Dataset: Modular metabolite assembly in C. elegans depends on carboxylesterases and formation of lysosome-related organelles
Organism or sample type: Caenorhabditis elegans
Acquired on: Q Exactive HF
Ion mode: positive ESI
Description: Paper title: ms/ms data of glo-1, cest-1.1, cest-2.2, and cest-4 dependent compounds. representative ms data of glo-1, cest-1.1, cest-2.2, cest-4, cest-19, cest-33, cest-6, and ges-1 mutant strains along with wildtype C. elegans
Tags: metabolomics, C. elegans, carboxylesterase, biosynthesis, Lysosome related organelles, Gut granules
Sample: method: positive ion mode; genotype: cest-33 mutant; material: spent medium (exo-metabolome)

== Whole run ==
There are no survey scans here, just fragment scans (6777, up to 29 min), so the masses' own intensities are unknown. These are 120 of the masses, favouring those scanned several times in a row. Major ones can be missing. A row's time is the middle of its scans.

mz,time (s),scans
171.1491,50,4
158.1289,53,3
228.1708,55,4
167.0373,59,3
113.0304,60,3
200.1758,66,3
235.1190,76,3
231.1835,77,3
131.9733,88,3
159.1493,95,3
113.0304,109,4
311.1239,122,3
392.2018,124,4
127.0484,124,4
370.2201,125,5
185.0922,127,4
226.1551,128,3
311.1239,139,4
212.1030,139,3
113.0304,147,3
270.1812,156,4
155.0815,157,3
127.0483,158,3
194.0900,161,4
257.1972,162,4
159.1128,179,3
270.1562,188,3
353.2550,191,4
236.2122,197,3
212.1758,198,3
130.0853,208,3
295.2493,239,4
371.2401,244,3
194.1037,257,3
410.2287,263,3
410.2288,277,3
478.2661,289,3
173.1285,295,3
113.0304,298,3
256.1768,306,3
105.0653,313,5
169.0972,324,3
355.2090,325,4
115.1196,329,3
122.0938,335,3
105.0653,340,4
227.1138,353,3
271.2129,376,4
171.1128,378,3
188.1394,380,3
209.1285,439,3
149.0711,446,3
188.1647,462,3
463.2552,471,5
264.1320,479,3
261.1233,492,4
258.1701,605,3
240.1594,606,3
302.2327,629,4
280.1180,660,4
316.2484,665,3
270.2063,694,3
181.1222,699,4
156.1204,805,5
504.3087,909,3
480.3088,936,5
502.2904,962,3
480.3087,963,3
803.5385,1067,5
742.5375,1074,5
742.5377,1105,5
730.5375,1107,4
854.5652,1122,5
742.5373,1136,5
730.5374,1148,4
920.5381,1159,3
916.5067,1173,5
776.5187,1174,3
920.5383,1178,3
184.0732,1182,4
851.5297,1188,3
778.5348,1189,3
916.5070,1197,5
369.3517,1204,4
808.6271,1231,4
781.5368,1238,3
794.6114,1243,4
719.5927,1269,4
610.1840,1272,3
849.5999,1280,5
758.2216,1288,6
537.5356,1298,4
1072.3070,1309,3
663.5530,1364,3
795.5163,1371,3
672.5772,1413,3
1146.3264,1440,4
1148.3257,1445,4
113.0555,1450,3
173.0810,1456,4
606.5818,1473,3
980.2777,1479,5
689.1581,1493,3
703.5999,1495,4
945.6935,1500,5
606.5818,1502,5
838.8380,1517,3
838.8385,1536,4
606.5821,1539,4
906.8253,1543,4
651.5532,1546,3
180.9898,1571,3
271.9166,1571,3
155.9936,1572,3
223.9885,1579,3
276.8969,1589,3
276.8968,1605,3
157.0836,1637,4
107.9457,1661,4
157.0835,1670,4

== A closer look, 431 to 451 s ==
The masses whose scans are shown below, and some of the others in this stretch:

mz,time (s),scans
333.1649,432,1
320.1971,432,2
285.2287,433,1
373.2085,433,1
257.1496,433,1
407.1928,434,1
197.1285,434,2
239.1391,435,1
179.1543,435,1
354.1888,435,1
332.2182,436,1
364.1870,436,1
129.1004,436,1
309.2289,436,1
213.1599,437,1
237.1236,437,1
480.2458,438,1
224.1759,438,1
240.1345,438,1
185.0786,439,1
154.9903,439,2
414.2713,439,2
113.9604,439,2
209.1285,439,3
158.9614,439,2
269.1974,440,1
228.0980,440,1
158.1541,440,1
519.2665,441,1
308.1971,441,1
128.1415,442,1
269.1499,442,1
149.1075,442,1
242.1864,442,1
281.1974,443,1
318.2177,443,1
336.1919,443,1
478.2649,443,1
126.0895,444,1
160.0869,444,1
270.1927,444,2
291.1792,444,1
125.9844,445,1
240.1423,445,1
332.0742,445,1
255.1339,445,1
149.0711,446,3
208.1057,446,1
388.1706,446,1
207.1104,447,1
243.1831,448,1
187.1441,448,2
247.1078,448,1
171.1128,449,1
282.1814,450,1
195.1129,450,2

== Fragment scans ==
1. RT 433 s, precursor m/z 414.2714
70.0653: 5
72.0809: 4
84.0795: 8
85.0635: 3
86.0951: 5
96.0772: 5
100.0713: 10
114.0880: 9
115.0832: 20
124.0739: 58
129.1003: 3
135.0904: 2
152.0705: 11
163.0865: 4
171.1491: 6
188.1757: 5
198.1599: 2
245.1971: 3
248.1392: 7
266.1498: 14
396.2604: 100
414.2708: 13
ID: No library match. No formula scored well. Mass differences fit H2O to 396.2604. Small ions: 152.0705 C8H10NO2+.

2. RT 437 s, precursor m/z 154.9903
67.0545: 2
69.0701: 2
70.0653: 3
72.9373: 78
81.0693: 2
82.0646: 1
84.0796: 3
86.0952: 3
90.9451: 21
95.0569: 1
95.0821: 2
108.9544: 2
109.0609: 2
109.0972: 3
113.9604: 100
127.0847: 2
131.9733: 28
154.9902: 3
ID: Likely inorganic or metal-containing ion. (p = 0.80)

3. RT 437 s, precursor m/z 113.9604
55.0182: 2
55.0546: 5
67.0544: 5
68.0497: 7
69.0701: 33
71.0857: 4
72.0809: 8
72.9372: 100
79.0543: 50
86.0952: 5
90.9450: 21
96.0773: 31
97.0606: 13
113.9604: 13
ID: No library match. No formula scored well.

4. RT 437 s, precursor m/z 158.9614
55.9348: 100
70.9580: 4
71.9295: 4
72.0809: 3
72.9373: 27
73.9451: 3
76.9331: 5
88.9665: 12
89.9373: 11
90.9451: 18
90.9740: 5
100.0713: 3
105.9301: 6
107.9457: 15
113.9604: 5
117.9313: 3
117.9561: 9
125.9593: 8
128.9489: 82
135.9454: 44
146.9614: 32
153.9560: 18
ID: Likely salt cluster ion. (p = 0.80)

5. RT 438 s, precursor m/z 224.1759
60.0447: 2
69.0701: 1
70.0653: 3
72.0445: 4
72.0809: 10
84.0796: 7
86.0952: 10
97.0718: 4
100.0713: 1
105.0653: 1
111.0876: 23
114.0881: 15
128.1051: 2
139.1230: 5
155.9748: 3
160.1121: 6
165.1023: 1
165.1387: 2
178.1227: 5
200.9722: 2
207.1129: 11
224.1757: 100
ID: Ion formula probably C12H22N3O+. Another ion of the same compound would help confirm this.

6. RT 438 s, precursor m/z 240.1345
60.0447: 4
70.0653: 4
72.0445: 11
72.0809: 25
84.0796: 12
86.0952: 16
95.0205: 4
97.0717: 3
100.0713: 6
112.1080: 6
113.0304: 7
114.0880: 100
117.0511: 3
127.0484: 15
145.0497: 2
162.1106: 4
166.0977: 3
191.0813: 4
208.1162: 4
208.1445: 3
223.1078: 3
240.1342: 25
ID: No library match. No formula scored well. Small ions: 72.0809 C4H10N+, 72.0445 C3H6NO+.

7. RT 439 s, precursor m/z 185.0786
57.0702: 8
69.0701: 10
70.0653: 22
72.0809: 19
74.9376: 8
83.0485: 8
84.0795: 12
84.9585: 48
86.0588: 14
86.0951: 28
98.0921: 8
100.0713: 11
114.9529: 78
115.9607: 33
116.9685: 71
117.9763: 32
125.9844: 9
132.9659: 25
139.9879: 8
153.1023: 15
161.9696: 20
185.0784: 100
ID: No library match. No formula scored well. Small ions: 83.0485 C5H7O+.

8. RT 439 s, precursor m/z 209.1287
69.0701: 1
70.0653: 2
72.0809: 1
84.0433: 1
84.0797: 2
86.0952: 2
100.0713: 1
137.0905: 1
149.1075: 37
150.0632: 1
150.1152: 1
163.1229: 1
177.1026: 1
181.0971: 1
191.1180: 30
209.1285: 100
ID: The ion is C11H17N2O2+. (p = 0.99).
Fragment ions: m/z 209.1285 C11H17N2O2+ (precursor) | m/z 191.1180 C11H15N2O+ loss of H2O | m/z 149.1075 C9H13N2+ loss of C2H4O2 | m/z 86.0952 C5H12N+ | m/z 84.0797 C5H10N+ | m/z 70.0653 C4H8N+

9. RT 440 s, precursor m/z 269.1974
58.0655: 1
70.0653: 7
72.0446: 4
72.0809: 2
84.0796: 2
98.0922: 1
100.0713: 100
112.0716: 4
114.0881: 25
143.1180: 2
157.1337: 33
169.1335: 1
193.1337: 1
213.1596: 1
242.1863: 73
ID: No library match. No formula scored well. Mass differences fit HCN to 242.1863. Small ions: 70.0653 C4H8N+.

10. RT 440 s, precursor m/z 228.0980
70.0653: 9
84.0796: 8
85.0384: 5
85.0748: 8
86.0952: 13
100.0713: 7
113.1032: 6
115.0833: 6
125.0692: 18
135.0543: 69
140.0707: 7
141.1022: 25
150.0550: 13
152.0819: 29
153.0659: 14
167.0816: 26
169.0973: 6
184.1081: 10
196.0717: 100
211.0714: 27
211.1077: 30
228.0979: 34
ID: The ion is C9H14N3O4+. (p = 0.99).
Fragment ions: m/z 228.0979 C9H14N3O4+ (precursor) | m/z 211.0714 C9H11N2O4+ loss of NH3 | m/z 196.0717 C8H10N3O3+ loss of CH4O | m/z 184.1081 C8H14N3O2+ loss of CO2 | m/z 169.0973 C8H13N2O2+ loss of CHNO2 | m/z 167.0816 C8H11N2O2+ loss of CH3NO2 | m/z 153.0659 C7H9N2O2+ loss of C2H5NO2 | m/z 152.0819 C7H10N3O+ loss of C2H4O3 | m/z 150.0550 C8H8NO2+ loss of CH6N2O2 | m/z 141.1022 C7H13N2O+ loss of C2HNO3 | m/z 140.0707 C7H10NO2+ loss of C2H4N2O2 | m/z 135.0543 C7H7N2O+ loss of C2H7NO3 | m/z 86.0952 C5H12N+ | m/z 85.0748 C4H9N2+ | m/z 85.0384 C3H5N2O+ | m/z 84.0796 C5H10N+ | m/z 70.0653 C4H8N+

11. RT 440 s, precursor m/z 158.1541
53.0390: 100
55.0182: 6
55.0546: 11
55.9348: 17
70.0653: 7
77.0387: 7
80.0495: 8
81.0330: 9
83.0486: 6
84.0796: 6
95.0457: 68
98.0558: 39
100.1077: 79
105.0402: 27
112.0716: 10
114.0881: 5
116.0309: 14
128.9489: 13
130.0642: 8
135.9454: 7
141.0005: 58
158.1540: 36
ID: Ion formula probably C9H20NO+. Much of the strong signal is not assigned to this ion.

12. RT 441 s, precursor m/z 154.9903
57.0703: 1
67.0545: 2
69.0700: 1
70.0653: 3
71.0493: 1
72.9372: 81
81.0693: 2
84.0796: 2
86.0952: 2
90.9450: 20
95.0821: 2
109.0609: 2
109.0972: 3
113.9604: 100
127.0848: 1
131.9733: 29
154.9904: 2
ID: Likely inorganic or metal-containing ion. (p = 0.80)

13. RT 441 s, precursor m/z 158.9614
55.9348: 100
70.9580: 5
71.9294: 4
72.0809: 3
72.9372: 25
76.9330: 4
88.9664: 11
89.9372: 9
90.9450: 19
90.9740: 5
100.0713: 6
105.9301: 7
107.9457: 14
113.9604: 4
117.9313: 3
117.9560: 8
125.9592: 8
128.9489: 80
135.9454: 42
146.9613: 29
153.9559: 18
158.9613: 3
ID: Likely salt cluster ion. (p = 0.80)

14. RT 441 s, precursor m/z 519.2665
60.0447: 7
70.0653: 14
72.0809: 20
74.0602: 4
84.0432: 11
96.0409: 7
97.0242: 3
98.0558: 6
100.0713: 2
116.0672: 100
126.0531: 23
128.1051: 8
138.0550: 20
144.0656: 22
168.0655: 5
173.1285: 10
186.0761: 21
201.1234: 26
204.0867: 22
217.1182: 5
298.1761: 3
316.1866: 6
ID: Ion C22H39N4O10+, likely [M+H]+ of C22H38N4O10; structure open. (p = 0.97).
Fragment ions: m/z 217.1182 C9H17N2O4+ | m/z 204.0867 C8H14NO5+ | m/z 201.1234 C9H17N2O3+ | m/z 186.0761 C8H12NO4+ | m/z 173.1285 C8H17N2O2+ | m/z 168.0655 C8H10NO3+ | m/z 144.0656 C6H10NO3+ | m/z 138.0550 C7H8NO2+ | m/z 126.0531 C4H6N4O+• | m/z 84.0432 C4H6NO+ | m/z 74.0602 C3H8NO+ | m/z 72.0809 C4H10N+ | m/z 70.0653 C4H8N+ | m/z 60.0447 C2H6NO+

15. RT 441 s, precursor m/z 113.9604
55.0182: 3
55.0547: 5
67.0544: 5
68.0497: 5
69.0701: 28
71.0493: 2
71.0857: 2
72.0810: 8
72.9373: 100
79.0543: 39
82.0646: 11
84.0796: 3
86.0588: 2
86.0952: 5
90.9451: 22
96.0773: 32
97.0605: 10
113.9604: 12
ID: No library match. No formula scored well.

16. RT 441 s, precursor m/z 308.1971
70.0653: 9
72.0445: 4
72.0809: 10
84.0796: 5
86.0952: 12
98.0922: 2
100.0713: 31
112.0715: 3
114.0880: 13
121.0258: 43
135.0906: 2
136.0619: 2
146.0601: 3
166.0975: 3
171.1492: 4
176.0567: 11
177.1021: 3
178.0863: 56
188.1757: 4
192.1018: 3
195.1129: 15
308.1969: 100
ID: Ion C16H26N3O3+, likely [M+H]+ of C16H25N3O3; structure open. (p = 0.78).
Fragment ions: m/z 308.1969 C16H26N3O3+ (precursor) | m/z 195.1129 C10H15N2O2+ | m/z 192.1018 C11H14NO2+ | m/z 188.1757 C9H22N3O+ | m/z 178.0863 C10H12NO2+ | m/z 177.1021 C10H13N2O+ | m/z 176.0567 C9H8N2O2+• | m/z 171.1492 C9H19N2O+ | m/z 166.0975 C8H12N3O+ | m/z 146.0601 C9H8NO+ | m/z 121.0258 C5H3N3O+• | m/z 86.0952 C5H12N+ | m/z 84.0796 C5H10N+ | m/z 72.0809 C4H10N+ | m/z 72.0445 C3H6NO+ | m/z 70.0653 C4H8N+

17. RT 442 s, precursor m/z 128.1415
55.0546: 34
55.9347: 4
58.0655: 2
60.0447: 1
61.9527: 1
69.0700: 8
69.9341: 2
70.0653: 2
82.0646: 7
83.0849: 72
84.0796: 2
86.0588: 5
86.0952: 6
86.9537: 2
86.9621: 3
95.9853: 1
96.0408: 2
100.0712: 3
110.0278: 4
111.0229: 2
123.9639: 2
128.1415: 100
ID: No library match. No formula scored well. Small ions: 83.0849 C6H11+.

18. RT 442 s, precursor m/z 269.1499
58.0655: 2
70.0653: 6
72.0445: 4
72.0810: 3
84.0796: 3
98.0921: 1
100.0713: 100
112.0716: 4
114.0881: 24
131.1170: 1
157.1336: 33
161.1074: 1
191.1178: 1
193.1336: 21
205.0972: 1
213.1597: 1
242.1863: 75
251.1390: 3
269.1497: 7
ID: The ion is C13H21N2O4+. A better scan would help confirm this. Much of the strong signal is not assigned to this ion.

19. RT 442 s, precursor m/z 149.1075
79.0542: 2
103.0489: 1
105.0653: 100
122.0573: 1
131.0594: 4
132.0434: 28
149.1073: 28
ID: Ion formula probably C9H13N2+. Possibly formed in the source. Much of the strong signal is not assigned to this ion.

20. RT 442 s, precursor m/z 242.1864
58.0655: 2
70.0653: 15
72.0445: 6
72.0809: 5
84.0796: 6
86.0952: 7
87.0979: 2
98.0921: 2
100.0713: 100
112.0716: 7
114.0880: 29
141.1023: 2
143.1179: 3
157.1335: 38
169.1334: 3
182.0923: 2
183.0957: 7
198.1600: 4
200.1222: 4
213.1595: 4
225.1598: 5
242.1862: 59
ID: Ion C12H24N3O2+, likely [M+H]+ of C12H23N3O2; structure open. Much of the strong signal is not assigned to this ion.

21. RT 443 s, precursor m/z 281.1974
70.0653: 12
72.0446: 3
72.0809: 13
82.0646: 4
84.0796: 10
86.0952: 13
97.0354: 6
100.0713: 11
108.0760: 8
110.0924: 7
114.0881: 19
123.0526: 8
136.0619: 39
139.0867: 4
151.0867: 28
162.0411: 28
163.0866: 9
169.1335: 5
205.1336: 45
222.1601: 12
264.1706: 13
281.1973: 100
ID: Ion C14H25N4O2+, likely [M+H]+ of C14H24N4O2; structure open. (p = 0.70).
Fragment ions: m/z 281.1973 C14H25N4O2+ (precursor) | m/z 264.1706 C14H22N3O2+ loss of NH3 | m/z 222.1601 C12H20N3O+ loss of C2H5NO | m/z 205.1336 C12H17N2O+ loss of C2H8N2O | m/z 169.1335 C9H17N2O+ | m/z 163.0866 C9H11N2O+ | m/z 151.0867 C8H11N2O+ | m/z 139.0867 C7H11N2O+ | m/z 136.0619 C7H8N2O+• | m/z 86.0952 C5H12N+ | m/z 84.0796 C5H10N+ | m/z 82.0646 C5H8N+ | m/z 72.0809 C4H10N+ | m/z 72.0446 C3H6NO+ | m/z 70.0653 C4H8N+

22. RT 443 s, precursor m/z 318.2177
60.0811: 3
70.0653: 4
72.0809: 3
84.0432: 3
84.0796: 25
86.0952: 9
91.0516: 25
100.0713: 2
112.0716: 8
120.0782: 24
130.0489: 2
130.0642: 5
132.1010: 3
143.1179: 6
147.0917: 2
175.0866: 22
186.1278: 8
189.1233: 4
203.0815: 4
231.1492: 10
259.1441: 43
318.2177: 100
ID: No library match. No formula scored well. Mass differences fit C3H9N to 259.1441. Small ions: 132.1010 C6H14NO2+, 130.0642 C9H8N+, 72.0809 C4H10N+, 70.0653 C4H8N+.

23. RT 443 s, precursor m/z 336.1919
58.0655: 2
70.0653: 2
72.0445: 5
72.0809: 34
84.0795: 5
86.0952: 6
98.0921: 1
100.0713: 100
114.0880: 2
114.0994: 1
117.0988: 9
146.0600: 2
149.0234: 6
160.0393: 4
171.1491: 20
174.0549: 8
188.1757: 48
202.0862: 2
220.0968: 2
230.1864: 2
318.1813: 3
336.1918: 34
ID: Ion formula probably C17H26N3O4+. (p = 0.63).
Fragment ions: m/z 336.1918 C17H26N3O4+ (precursor) | m/z 188.1757 C9H22N3O+ | m/z 174.0549 C10H8NO2+ | m/z 171.1491 C9H19N2O+ | m/z 160.0393 C9H6NO2+ | m/z 149.0234 C8H5O3+ | m/z 86.0952 C5H12N+ | m/z 84.0795 C5H10N+ | m/z 72.0809 C4H10N+ | m/z 72.0445 C3H6NO+

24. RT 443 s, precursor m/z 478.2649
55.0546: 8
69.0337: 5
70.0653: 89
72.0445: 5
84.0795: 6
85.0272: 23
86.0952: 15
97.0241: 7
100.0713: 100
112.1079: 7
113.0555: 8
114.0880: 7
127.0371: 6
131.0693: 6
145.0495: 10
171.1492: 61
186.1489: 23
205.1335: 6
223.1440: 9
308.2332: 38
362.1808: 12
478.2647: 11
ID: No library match. No formula scored well. Small ions: 70.0653 C4H8N+, 69.0337 C4H5O+.

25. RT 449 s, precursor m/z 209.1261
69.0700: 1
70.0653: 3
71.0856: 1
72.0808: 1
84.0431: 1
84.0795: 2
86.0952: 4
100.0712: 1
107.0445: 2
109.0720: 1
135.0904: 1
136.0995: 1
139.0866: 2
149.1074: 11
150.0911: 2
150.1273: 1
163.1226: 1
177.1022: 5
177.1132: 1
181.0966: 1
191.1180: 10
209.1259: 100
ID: The ion is C9H18N2NaO2+. Another ion of the same compound would help confirm this. (p = 0.98).
Fragment ions: m/z 209.1259 C9H18N2NaO2+ (precursor) | m/z 150.0911 C9H12NO+ | m/z 149.1074 C9H13N2+ | m/z 139.0866 C7H11N2O+ | m/z 135.0904 C8H11N2+ | m/z 86.0952 C5H12N+ | m/z 84.0795 C5H10N+ | m/z 72.0808 C4H10N+ | m/z 71.0856 C5H11+ | m/z 70.0653 C4H8N+ | m/z 69.0700 C5H9+

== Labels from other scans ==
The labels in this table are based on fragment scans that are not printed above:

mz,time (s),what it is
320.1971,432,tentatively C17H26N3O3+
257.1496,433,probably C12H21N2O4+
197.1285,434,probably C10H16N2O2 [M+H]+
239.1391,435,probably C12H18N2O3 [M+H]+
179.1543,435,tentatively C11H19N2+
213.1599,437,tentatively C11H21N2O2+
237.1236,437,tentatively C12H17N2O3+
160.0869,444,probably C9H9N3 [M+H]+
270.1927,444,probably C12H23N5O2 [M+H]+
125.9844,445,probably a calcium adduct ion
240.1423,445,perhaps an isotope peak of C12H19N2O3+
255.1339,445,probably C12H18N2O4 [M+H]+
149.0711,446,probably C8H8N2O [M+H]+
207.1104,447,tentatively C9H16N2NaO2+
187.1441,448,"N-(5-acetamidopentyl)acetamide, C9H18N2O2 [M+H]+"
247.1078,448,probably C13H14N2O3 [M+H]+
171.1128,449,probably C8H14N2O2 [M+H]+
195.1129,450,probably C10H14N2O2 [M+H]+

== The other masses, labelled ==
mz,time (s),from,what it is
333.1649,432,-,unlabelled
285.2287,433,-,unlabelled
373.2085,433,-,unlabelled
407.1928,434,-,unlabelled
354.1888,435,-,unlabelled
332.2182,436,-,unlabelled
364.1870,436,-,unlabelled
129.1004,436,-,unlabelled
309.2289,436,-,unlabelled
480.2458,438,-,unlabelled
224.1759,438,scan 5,tentatively C12H22N3O+
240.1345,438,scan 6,unlabelled
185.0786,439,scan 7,unlabelled
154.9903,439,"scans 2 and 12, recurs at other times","probably an inorganic or metal-containing ion (perhaps background, or a peak's tail)"
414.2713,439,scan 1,unlabelled
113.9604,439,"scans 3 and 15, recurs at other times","unlabelled (perhaps background, or a peak's tail)"
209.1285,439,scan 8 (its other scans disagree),C11H17N2O2+
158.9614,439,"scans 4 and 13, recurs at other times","probably a salt cluster ion (perhaps background, or a peak's tail)"
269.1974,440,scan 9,unlabelled
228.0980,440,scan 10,C9H14N3O4+
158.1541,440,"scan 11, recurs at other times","tentatively C9H20NO+ (the spectrum may be mixed) (perhaps background, or a peak's tail)"
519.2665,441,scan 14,probably C22H38N4O10 [M+H]+
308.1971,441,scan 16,probably C16H25N3O3 [M+H]+
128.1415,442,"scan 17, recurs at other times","unlabelled (perhaps background, or a peak's tail)"
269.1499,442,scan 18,probably C13H21N2O4+ (the spectrum may be mixed)
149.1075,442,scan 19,tentatively C9H13N2+ (the spectrum may be mixed)
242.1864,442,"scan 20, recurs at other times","probably C12H23N3O2 [M+H]+ (the spectrum may be mixed) (perhaps background, or a peak's tail)"
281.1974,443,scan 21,probably C14H24N4O2 [M+H]+
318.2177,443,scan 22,unlabelled
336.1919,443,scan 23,tentatively C17H26N3O4+
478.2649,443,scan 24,unlabelled
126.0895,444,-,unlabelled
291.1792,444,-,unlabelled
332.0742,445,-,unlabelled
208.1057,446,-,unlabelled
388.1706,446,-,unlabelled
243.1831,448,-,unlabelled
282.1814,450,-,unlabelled